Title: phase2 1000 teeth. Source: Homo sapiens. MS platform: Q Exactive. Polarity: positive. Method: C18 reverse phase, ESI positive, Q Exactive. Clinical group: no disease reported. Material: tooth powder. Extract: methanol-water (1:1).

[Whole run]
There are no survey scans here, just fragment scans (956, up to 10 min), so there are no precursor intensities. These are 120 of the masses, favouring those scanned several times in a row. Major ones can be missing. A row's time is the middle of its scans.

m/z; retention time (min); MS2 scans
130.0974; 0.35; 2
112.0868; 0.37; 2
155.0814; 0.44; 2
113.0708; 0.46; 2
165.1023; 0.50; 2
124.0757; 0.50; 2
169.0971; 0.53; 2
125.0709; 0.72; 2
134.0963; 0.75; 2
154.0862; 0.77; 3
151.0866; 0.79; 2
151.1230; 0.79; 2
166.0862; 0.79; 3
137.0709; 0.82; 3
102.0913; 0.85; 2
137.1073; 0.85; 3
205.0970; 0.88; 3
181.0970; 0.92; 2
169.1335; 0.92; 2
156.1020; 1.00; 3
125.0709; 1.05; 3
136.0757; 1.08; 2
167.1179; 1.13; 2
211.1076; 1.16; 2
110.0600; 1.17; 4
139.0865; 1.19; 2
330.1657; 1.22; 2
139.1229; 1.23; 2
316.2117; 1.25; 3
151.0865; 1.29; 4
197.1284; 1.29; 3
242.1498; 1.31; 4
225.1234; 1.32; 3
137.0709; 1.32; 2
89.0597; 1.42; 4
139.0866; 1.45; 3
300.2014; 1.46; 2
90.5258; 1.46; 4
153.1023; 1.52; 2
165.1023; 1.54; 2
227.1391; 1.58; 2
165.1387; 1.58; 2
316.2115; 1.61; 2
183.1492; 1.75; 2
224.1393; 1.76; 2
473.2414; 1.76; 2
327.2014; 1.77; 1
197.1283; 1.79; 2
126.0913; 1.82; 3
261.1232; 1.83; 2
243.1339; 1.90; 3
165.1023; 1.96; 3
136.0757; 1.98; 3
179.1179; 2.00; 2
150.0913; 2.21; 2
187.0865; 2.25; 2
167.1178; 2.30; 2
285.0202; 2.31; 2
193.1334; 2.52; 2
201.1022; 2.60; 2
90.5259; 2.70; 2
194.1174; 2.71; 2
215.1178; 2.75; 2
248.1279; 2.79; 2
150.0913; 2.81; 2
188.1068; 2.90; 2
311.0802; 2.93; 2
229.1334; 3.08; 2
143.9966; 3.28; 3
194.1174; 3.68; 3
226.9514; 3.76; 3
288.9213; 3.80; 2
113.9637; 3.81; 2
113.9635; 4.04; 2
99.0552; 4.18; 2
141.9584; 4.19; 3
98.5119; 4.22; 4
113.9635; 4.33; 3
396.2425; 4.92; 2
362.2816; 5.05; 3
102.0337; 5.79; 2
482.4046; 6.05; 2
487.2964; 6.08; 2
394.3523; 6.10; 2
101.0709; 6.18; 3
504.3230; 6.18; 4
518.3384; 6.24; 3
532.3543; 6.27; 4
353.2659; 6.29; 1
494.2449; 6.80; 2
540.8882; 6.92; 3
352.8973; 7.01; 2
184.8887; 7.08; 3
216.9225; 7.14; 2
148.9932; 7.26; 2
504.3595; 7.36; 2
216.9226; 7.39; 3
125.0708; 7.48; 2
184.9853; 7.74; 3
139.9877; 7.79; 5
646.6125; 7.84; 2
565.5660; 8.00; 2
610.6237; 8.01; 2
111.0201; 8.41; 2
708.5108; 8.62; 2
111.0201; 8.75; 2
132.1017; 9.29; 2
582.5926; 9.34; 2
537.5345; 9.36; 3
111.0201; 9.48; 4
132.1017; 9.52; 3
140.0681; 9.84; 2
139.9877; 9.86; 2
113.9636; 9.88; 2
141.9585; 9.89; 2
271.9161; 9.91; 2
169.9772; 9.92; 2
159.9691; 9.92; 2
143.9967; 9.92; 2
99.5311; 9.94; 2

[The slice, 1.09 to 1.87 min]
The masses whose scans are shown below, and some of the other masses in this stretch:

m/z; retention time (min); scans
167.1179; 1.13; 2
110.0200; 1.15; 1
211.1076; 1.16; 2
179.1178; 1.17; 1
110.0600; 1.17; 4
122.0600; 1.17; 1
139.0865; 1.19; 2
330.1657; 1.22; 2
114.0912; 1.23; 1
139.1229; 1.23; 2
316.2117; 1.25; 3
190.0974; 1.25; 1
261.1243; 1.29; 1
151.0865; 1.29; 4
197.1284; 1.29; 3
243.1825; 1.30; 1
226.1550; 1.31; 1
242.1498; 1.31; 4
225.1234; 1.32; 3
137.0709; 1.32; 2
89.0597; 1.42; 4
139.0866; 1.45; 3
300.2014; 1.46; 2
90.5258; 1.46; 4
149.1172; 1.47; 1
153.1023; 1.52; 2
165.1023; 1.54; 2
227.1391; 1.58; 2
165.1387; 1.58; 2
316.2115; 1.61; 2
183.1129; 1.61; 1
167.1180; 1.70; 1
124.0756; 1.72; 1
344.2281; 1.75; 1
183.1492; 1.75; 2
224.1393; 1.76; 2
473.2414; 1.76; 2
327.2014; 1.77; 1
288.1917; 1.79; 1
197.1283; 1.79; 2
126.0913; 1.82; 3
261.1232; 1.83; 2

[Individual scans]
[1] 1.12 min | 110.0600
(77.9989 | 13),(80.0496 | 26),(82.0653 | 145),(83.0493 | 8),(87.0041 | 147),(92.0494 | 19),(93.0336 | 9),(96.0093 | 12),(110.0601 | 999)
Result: Ion formula probably C6H8NO+.
Fragment ions: 110.0601: precursor; 93.0336: C6H5O+ (loss of NH3); 92.0494: C6H6N+ (loss of H2O); 83.0493: C5H7O+ (loss of HCN); 82.0653: C5H8N+ (loss of CO); 80.0496: C5H6N+ (loss of CH2O)

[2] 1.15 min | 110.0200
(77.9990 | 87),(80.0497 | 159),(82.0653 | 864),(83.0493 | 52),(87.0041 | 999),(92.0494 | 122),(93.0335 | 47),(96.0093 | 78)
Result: Likely inorganic or metal-containing ion. This scan alone may not settle the call.

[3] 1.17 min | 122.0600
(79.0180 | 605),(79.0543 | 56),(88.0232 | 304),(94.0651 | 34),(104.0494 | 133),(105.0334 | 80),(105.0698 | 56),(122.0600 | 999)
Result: Tentatively Benzamide, NC(=O)c1ccccc1 (C7H7NO, [M+H]+).
Fragment ions: 122.0600: precursor; 105.0334: C7H5O+ (loss of NH3); 104.0494: C7H6N+ (loss of H2O); 94.0651: C6H8N+ (loss of CO); 79.0543: C6H7+ (loss of HNCO); 79.0180: C5H3O+ (loss of C2H5N)
Candidates for C7H7NO [M+H]+, with the chance of each: 0.52 Benzamide, NC(=O)c1ccccc1; 0.06 4-azatricyclo[3.3.0.02,8]oct-6-en-3-one, O=C1NC2C=CC3C1C23; 0.04 2-methylidene-6-azabicyclo[3.2.0]hept-3-en-7-one, C=C1C=CC2NC(=O)C12 (in silico); 0.38 not listed

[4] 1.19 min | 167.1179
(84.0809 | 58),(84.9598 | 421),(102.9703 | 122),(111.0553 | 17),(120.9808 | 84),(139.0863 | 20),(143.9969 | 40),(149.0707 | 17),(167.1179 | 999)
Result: Ion formula probably C9H15N2O+. This ion alone may not settle the call.

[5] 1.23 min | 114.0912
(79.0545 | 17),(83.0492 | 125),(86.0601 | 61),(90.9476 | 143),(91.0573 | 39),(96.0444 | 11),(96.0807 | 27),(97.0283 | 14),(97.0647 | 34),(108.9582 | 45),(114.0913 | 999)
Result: The ion is C6H12NO+.
Fragment ions: 114.0913: precursor; 97.0647: C6H9O+ (loss of NH3); 96.0807: C6H10N+ (loss of H2O); 86.0601: C4H8NO+ (loss of C2H4); 83.0492: C5H7O+ (loss of CH5N); 79.0545: C6H7+ (loss of H2O + NH3)

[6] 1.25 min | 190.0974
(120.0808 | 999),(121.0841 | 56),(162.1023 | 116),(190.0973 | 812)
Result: Ion C10H12N3O+, likely [M+H]+ of C10H11N3O; structure open. This scan alone may not settle the call.
Fragment ions: 190.0973: precursor; 162.1023: C9H12N3+ (loss of CO); 120.0808: C8H10N+ (loss of C2H2N2O)
Candidates for C10H11N3O [M+H]+, with the chance of each: 0.12 2-amino-4-benzyl-1,4-dihydroimidazol-5-one, NC1=NC(Cc2ccccc2)C(=O)N1; 0.88 not listed

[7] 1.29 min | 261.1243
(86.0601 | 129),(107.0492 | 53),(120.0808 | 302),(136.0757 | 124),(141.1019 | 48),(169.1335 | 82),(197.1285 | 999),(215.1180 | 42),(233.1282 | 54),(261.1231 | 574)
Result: Ion C14H17N2O3+, likely [M+H]+ of C14H16N2O3; structure open.

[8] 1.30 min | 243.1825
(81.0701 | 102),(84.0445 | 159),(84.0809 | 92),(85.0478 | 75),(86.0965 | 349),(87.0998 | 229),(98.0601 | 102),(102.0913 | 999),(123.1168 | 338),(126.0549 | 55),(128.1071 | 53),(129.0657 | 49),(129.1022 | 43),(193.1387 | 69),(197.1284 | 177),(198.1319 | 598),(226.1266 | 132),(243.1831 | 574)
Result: By mass alone: 128.1071 C7H14NO+, 123.1168 C9H15+, 86.0965 C5H12N+, 84.0809 C5H10N+, 84.0445 C4H6NO+, 81.0701 C6H9+. Formula: undetermined. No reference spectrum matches.

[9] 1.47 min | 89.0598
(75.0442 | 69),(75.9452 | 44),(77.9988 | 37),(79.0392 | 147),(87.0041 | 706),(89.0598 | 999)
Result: Ion C4H9O2+, likely [M+H]+ of C4H8O2; structure open.

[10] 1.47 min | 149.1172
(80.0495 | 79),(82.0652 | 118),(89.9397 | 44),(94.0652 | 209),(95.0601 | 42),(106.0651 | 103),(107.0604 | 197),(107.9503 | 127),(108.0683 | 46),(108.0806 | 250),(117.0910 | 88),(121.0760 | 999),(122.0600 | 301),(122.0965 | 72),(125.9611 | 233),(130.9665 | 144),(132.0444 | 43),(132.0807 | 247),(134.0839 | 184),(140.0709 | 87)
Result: Formula: undetermined. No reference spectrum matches.

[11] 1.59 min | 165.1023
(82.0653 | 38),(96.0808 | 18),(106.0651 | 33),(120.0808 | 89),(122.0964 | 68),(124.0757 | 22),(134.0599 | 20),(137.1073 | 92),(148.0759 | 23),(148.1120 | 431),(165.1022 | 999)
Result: The ion is C9H13N2O+.

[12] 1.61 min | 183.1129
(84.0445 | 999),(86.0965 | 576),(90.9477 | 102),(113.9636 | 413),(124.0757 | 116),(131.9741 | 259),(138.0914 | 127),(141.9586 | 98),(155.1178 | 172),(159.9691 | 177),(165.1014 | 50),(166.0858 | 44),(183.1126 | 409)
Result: Ion formula probably C9H15N2O2+.
Fragment ions: 183.1126: precursor; 166.0858: C9H12NO2+ (loss of NH3); 165.1014: C9H13N2O+ (loss of H2O); 155.1178: C8H15N2O+ (loss of CO); 138.0914: C8H12NO+ (loss of CH3NO); 124.0757: C7H10NO+ (loss of C2H5NO); 86.0965: C5H12N+ (loss of C4H3NO2); 84.0445: C4H6NO+ (loss of C5H9NO)

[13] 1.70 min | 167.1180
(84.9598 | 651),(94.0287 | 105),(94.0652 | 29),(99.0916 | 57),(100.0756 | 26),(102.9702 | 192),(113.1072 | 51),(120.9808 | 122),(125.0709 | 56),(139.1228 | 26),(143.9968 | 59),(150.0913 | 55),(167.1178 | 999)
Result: Ion formula probably C9H15N2O+. This scan alone may not settle the call.

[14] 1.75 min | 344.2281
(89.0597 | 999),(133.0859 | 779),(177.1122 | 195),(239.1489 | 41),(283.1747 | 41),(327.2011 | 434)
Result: Best structure, with high confidence: heptaethylene glycol, OCCOCCOCCOCCOCCOCCOCCO (C14H30O8, [M+NH4]+). Class: Organooxygen compounds.
Fragment ions: 327.2011: C14H31O8+ (loss of NH3); 283.1747: C12H27O7+ (*OCCOCCOCCOCCOCCOCCO); 239.1489: C10H23O6+ (*OCCOCCOCCOCCOCCO); 177.1122: C8H17O4+ (*CCOCCOCCOCCO); 133.0859: C6H13O3+ (*CCOCCOCCO); 89.0597: C4H9O2+ (*CCOCCO)
Candidates for C14H30O8 [M+NH4]+, with the chance of each: 0.96 heptaethylene glycol, OCCOCCOCCOCCOCCOCCOCCO; 0.04 not listed

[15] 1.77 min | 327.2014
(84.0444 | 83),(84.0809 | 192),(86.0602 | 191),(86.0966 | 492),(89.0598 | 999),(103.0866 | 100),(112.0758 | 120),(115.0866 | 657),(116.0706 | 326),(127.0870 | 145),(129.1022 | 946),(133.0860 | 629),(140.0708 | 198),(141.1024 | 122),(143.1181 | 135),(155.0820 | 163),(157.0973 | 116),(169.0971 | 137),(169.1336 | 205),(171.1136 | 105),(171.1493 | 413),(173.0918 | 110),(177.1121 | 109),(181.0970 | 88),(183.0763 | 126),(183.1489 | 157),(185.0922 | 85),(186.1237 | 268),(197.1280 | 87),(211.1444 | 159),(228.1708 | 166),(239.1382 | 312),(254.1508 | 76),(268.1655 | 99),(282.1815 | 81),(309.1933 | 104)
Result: Comes out with scan 14, and together they fit one molecule, C14H30O8, as [M+NH4]+ there and [M+H]+ here. From this scan alone: Candidate ion formulas, none certain: C15H27N4O4+ 0.75. If right, neutral C15H26N4O4, [M+H]+. Under C15H27N4O4+: assigned product ions: 309.1933 C15H25N4O3+, 282.1815 C14H24N3O3+, 268.1655 C13H22N3O3+, 254.1508 C12H20N3O3+, 239.1382 C12H19N2O3+, 228.1708 C11H22N3O2+, 211.1444 C11H19N2O2+, 197.1280 C10H17N2O2+, 186.1237 C8H16N3O2+, 185.0922 C8H13N2O3+, 183.1489 C10H19N2O+, 183.0763 C8H11N2O3+, 181.0970 C9H13N2O2+, 173.0918 C7H13N2O3+, 171.1493 C9H19N2O+, 171.1136 C8H15N2O2+, 169.1336 C9H17N2O+, 169.0971 C8H13N2O2+, 157.0973 C7H13N2O2+, 155.0820 C7H11N2O2+, 143.1181 C7H15N2O+, 141.1024 C7H13N2O+, 140.0708 C7H10NO2+, 129.1022 C6H13N2O+, 127.0870 C6H11N2O+, 116.0706 C5H10NO2+, 115.0866 C5H11N2O+, 112.0758 C6H10NO+, 103.0866 C4H11N2O+, 86.0966 C5H12N+, 86.0602 C4H8NO+, 84.0809 C5H10N+, 84.0444 C4H6NO+. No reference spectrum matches.

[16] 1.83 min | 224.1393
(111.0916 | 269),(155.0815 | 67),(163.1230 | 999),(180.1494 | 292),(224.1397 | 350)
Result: Ion C11H18N3O2+, likely [M+H]+ of C11H17N3O2; structure open. This scan alone may not settle the call.
Fragment ions: 224.1397: precursor; 180.1494: C10H18N3+ (loss of CO2); 163.1230: C10H15N2+ (loss of CH3NO2); 155.0815: C7H11N2O2+ (loss of C4H7N); 111.0916: C6H11N2+

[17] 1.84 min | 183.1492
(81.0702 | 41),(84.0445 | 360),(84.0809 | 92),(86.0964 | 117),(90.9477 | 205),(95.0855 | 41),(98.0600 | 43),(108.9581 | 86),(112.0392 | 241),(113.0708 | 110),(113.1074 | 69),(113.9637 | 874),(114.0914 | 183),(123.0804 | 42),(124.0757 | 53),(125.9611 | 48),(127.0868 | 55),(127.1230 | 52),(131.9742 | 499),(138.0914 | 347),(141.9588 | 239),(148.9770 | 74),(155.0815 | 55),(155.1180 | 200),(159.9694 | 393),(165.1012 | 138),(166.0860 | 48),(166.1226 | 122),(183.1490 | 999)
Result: The ion is C10H19N2O+. This scan alone may not settle the call.

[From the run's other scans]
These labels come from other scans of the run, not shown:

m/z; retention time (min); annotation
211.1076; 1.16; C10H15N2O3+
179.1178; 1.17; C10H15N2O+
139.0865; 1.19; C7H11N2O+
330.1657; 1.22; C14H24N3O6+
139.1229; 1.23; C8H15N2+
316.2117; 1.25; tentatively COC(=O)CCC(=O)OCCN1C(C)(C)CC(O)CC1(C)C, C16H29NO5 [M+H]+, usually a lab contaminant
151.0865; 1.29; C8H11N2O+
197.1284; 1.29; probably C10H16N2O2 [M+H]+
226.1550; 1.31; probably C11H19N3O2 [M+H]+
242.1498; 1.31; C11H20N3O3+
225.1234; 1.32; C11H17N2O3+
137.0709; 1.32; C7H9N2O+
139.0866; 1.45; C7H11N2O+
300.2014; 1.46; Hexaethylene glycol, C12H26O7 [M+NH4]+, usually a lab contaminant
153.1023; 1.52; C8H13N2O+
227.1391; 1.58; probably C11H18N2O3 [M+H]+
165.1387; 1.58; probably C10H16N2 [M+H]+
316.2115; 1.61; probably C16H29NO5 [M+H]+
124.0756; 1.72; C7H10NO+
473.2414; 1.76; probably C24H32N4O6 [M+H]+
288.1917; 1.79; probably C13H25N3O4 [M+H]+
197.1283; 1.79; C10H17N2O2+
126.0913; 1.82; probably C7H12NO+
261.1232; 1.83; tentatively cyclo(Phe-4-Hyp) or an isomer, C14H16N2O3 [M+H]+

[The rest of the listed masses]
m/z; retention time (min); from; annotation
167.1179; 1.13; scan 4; tentatively C9H15N2O+
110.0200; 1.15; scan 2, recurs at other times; probably an inorganic or metal-containing ion (perhaps background, or a peak's tail)
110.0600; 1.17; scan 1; tentatively C6H8NO+
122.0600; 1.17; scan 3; tentatively Benzamide, C7H7NO [M+H]+
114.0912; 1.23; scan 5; C6H12NO+
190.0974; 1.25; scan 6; probably C10H11N3O [M+H]+
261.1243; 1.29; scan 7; probably C14H16N2O3 [M+H]+
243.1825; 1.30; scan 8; unknown
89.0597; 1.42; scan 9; probably C4H8O2 [M+H]+
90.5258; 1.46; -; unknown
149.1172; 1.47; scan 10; unknown
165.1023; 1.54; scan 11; probably C9H13N2O+
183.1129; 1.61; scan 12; tentatively C9H15N2O2+
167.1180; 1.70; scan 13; tentatively C9H15N2O+
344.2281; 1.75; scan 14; heptaethylene glycol, C14H30O8 [M+NH4]+, usually a lab contaminant
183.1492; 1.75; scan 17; probably C10H19N2O+
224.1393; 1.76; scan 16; probably C11H17N3O2 [M+H]+
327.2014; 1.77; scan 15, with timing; probably [M+H]+ of the molecule that gives 344.2281 (heptaethylene glycol), usually a lab contaminant

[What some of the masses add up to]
- At 1.75 min, 2 masses probably come from one molecule, heptaethylene glycol (C14H30O8), usually a lab contaminant: 344.2281 [M+NH4]+ and 327.2014 [M+H]+.